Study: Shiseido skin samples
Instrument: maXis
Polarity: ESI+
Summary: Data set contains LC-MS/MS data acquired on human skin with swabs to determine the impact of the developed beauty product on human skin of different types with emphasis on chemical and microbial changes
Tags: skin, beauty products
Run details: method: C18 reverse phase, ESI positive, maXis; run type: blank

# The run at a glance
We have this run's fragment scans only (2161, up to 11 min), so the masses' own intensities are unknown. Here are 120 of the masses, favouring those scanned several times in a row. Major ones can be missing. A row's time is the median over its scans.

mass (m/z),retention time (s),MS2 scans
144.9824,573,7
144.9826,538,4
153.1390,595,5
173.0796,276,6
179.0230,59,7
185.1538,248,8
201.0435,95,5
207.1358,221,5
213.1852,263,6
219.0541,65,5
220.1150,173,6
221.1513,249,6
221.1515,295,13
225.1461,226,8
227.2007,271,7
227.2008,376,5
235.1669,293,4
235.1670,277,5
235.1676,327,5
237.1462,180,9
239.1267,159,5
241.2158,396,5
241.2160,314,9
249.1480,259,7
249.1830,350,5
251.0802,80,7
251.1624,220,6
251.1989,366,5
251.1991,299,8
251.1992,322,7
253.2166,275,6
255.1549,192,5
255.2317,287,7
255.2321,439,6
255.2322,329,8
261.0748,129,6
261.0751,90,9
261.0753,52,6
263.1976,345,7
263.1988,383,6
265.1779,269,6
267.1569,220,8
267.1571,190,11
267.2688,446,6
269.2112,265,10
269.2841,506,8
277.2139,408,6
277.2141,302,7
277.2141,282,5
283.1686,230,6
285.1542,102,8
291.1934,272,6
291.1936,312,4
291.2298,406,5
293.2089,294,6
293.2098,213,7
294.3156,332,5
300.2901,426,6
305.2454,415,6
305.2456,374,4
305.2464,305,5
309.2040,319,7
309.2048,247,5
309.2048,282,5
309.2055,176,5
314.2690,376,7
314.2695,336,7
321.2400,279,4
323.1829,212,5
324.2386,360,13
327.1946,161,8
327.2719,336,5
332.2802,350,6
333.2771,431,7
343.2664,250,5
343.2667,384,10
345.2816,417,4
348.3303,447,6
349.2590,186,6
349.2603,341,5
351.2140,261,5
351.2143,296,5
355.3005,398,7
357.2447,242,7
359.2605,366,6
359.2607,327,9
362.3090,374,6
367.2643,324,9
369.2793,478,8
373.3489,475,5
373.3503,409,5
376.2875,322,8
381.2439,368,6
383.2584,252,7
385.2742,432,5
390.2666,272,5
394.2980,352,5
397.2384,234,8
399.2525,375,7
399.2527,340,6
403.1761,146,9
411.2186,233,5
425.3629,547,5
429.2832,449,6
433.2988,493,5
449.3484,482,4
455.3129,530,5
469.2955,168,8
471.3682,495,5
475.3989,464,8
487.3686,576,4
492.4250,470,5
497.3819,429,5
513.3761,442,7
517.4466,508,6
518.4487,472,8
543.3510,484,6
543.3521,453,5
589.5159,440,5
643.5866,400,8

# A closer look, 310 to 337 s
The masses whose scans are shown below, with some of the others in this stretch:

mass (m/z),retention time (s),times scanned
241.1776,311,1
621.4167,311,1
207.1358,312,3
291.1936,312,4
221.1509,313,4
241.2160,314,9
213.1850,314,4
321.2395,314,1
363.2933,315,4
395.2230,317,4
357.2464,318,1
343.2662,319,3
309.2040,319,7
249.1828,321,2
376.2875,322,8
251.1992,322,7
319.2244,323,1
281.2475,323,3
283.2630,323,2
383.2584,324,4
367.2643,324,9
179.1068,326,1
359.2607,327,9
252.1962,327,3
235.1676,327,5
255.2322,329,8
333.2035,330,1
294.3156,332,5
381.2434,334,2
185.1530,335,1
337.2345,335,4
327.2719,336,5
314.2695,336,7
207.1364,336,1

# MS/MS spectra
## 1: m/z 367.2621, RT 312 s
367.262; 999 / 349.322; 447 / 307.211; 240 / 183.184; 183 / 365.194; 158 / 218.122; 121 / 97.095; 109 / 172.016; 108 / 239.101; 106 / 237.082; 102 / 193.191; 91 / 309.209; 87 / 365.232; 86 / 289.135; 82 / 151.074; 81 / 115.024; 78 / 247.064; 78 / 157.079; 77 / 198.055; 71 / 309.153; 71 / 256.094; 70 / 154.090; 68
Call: Unknown.

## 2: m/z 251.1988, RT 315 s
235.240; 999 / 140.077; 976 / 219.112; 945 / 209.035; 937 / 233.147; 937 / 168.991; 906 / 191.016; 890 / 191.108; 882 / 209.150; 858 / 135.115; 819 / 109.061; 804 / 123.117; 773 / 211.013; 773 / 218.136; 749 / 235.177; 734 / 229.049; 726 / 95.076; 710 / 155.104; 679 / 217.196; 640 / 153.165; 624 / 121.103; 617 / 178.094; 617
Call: Neutral losses: C3H6 to 209.150. Low-mass fragments fit 153.165 C11H21+.

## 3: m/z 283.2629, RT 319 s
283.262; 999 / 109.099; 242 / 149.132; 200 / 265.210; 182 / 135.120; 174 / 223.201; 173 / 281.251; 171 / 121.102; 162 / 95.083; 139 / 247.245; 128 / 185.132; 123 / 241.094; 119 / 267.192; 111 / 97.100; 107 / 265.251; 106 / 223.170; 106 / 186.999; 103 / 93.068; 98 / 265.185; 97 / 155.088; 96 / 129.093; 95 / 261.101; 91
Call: Ion formula probably C18H35O2+.

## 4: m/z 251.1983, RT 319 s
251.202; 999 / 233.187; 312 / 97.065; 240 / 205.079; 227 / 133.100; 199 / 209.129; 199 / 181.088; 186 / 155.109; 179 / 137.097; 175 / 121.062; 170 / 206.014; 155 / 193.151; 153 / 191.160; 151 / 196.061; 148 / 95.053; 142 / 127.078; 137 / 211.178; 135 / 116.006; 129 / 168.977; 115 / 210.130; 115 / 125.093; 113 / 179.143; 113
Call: Neutral losses: H2O to 233.187.

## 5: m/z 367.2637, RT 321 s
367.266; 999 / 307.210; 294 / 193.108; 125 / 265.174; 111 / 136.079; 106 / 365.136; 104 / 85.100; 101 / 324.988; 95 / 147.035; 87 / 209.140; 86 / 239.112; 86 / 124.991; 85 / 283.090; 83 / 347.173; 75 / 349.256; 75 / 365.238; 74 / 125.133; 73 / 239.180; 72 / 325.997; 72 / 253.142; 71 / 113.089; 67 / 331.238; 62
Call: Neutral losses: H2O to 349.256. Low-mass fragments fit 125.133 C9H17+, 85.100 C6H13+.

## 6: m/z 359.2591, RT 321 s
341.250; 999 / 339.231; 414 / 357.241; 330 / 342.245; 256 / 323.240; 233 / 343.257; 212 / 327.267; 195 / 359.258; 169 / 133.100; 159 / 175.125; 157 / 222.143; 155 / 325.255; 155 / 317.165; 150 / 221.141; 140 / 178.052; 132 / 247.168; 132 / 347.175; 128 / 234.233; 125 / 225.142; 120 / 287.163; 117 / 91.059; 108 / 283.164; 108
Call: Ion formula probably C23H35O3+.

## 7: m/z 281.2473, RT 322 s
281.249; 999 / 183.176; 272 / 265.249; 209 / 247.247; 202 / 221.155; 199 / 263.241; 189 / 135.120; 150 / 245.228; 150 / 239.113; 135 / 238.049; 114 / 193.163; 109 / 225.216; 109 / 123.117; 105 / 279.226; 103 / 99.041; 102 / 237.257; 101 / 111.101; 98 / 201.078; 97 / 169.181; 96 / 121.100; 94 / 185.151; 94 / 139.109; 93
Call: Ion formula probably C18H33O2+.

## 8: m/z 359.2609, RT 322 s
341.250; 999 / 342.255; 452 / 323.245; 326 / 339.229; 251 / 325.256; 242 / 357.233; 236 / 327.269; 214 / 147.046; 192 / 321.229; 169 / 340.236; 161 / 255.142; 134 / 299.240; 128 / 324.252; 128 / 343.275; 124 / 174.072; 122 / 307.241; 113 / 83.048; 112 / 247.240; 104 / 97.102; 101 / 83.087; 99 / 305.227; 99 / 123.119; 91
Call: Ion formula probably C23H35O3+. This scan alone may not settle the call.
Peak assignments: 341.250 C23H33O2+ loss of H2O | 305.227 C23H29+ loss of 3 H2O | 299.240 C21H31O+ loss of C2H4O2 | 247.240 C18H31+ | 147.046 C9H7O2+ | 97.102 C7H13+ | 83.087 C6H11+ | 83.048 C5H7O+

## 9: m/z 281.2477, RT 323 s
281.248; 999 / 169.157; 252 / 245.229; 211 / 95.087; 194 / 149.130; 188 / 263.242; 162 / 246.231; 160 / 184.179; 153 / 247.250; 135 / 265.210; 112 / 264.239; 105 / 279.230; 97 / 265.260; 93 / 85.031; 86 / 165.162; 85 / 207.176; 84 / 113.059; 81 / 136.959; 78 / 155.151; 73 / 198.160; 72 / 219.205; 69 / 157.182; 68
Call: Ion formula probably C18H33O2+.

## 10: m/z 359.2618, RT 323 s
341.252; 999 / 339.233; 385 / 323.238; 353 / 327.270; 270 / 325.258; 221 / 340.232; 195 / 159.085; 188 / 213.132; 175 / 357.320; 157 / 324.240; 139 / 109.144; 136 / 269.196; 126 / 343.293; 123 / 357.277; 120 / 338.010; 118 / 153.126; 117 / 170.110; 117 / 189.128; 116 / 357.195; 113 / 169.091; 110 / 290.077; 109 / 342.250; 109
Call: Ion formula probably C23H35O3+. This scan alone may not settle the call.

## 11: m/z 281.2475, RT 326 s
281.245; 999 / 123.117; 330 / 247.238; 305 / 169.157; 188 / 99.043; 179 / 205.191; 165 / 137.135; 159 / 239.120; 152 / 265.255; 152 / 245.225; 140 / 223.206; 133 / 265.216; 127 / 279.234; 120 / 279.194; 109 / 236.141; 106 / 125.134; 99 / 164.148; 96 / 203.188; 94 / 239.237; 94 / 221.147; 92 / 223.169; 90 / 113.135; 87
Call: Ion formula probably C18H33O2+.

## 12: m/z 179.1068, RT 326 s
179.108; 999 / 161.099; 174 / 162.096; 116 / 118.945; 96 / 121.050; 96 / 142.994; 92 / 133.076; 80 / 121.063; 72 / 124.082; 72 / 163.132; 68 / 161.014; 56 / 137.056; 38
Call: Ion formula probably C11H15O2+. This scan alone may not settle the call.

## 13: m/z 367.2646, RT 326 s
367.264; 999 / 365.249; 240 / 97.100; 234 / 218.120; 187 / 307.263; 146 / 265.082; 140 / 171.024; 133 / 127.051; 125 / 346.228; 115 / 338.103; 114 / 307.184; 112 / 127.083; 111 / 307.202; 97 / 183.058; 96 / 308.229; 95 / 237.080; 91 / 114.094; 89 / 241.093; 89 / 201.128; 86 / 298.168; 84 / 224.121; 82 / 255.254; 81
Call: Low-mass fragments fit 97.100 C7H13+.

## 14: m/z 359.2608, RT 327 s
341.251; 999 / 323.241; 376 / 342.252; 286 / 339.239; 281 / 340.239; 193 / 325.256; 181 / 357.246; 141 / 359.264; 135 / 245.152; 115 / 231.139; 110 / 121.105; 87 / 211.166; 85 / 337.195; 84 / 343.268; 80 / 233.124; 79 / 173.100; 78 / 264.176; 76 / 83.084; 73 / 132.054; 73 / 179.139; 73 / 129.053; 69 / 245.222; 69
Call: Ion formula probably C23H35O3+. This scan alone may not settle the call.
Peak assignments: 341.251 C23H33O2+ loss of H2O | 323.241 C23H31O+ loss of 2 H2O | 245.152 C16H21O2+ | 231.139 C15H19O2+ | 129.053 C6H9O3+ | 83.084 C6H11+

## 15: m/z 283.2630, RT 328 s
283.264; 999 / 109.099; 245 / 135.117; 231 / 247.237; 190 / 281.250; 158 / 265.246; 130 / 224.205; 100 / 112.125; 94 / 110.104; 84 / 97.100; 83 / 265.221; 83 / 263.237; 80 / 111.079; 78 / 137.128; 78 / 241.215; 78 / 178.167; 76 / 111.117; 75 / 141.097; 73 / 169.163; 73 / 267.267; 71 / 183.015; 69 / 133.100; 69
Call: Ion formula probably C18H35O2+.

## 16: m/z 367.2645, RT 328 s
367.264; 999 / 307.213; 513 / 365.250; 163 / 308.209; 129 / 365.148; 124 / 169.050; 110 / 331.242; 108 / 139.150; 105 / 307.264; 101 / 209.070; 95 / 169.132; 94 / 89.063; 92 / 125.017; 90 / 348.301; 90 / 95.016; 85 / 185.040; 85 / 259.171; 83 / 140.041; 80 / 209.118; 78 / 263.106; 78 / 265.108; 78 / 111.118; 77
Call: Neutral losses: 2 H2O to 331.242. Low-mass fragments fit 139.150 C10H19+, 111.118 C8H15+.

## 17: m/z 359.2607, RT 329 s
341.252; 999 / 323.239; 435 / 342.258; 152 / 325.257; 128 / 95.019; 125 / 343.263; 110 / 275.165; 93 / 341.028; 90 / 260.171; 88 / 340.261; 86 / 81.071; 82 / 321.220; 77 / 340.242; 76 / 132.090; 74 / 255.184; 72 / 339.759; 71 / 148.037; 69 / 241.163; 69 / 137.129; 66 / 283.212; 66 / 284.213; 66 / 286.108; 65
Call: Ion formula probably C23H35O3+. This scan alone may not settle the call.

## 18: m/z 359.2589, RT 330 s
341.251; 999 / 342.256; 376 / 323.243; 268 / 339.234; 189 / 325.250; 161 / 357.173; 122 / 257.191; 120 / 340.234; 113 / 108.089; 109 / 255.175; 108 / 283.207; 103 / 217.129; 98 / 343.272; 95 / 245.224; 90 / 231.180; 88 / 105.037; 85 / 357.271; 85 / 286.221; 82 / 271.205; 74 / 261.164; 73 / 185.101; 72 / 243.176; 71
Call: Ion formula probably C23H35O3+.
Peak assignments: 341.251 C23H33O2+ loss of H2O | 283.207 C20H27O+ loss of C3H8O2 | 271.205 C19H27O+ loss of C4H8O2 | 261.164 C20H21+ | 257.191 C18H25O+ | 255.175 C18H23O+ | 245.224 C18H29+ | 243.176 C17H23O+

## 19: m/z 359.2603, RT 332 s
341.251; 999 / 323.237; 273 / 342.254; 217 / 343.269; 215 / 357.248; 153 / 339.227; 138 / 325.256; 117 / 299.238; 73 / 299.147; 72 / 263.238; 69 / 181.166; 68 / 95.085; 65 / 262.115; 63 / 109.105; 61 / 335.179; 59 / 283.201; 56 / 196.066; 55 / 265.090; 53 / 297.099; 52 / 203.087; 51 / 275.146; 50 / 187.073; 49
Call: Ion formula probably C23H35O3+. This scan alone may not settle the call.
Peak assignments: 341.251 C23H33O2+ loss of H2O | 323.237 C23H31O+ loss of 2 H2O | 299.238 C21H31O+ loss of C2H4O2 | 263.238 C18H31O+ loss of C5H4O2 | 187.073 C12H11O2+ | 95.085 C7H11+

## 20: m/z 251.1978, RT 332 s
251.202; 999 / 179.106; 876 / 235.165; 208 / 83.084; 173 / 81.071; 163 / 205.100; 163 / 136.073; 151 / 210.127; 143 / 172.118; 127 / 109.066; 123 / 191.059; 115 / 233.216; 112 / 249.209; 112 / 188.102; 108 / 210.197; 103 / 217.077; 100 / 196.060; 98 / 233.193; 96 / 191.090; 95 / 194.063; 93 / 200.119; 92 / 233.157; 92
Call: Low-mass fragments fit 83.084 C6H11+. Formula candidates: C16H27O2+ 0.11.

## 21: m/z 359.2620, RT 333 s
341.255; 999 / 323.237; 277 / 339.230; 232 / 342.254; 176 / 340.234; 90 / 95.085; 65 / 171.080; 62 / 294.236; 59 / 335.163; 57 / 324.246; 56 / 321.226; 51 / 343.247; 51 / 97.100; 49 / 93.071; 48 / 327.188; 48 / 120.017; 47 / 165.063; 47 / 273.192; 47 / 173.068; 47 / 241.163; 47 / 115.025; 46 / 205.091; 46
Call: Ion formula probably C23H35O3+. This scan alone may not settle the call.

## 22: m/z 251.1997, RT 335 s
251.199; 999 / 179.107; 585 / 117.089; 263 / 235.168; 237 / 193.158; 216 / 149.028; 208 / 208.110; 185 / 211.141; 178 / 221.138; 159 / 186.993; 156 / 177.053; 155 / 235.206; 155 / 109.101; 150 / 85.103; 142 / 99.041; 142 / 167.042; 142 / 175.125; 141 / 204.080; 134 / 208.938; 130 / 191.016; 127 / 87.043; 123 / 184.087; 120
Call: Ion formula probably C16H27O2+.

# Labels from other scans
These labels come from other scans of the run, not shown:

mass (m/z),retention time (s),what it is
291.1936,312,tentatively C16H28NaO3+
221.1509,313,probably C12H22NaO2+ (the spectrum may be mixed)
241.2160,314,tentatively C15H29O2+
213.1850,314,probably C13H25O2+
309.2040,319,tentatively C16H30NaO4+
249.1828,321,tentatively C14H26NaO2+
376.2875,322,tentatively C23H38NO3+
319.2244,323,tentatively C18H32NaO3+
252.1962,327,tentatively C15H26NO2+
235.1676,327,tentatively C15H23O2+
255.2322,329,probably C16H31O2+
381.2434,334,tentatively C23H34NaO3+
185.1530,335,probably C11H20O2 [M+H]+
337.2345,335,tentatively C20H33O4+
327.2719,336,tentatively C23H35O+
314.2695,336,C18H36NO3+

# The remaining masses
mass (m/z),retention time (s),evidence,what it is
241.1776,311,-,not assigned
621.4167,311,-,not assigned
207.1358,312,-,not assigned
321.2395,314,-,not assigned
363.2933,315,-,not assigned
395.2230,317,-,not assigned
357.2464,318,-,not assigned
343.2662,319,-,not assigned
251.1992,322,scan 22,tentatively C16H27O2+
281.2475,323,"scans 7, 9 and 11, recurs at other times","tentatively C18H33O2+ (perhaps background, or a peak's tail)"
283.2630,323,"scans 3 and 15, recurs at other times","tentatively C18H35O2+ (perhaps background, or a peak's tail)"
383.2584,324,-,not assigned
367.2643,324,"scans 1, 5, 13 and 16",not assigned
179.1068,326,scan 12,tentatively C11H15O2+
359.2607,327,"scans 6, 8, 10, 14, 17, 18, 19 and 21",tentatively C23H35O3+
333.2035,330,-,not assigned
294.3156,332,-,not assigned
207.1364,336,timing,probably [M+Na]+ of the molecule that gives 185.1530 (C11H20O2)

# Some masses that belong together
- At 335 s, 2 masses probably come from one molecule, C11H20O2: 185.1530 [M+H]+ and 207.1364 [M+Na]+.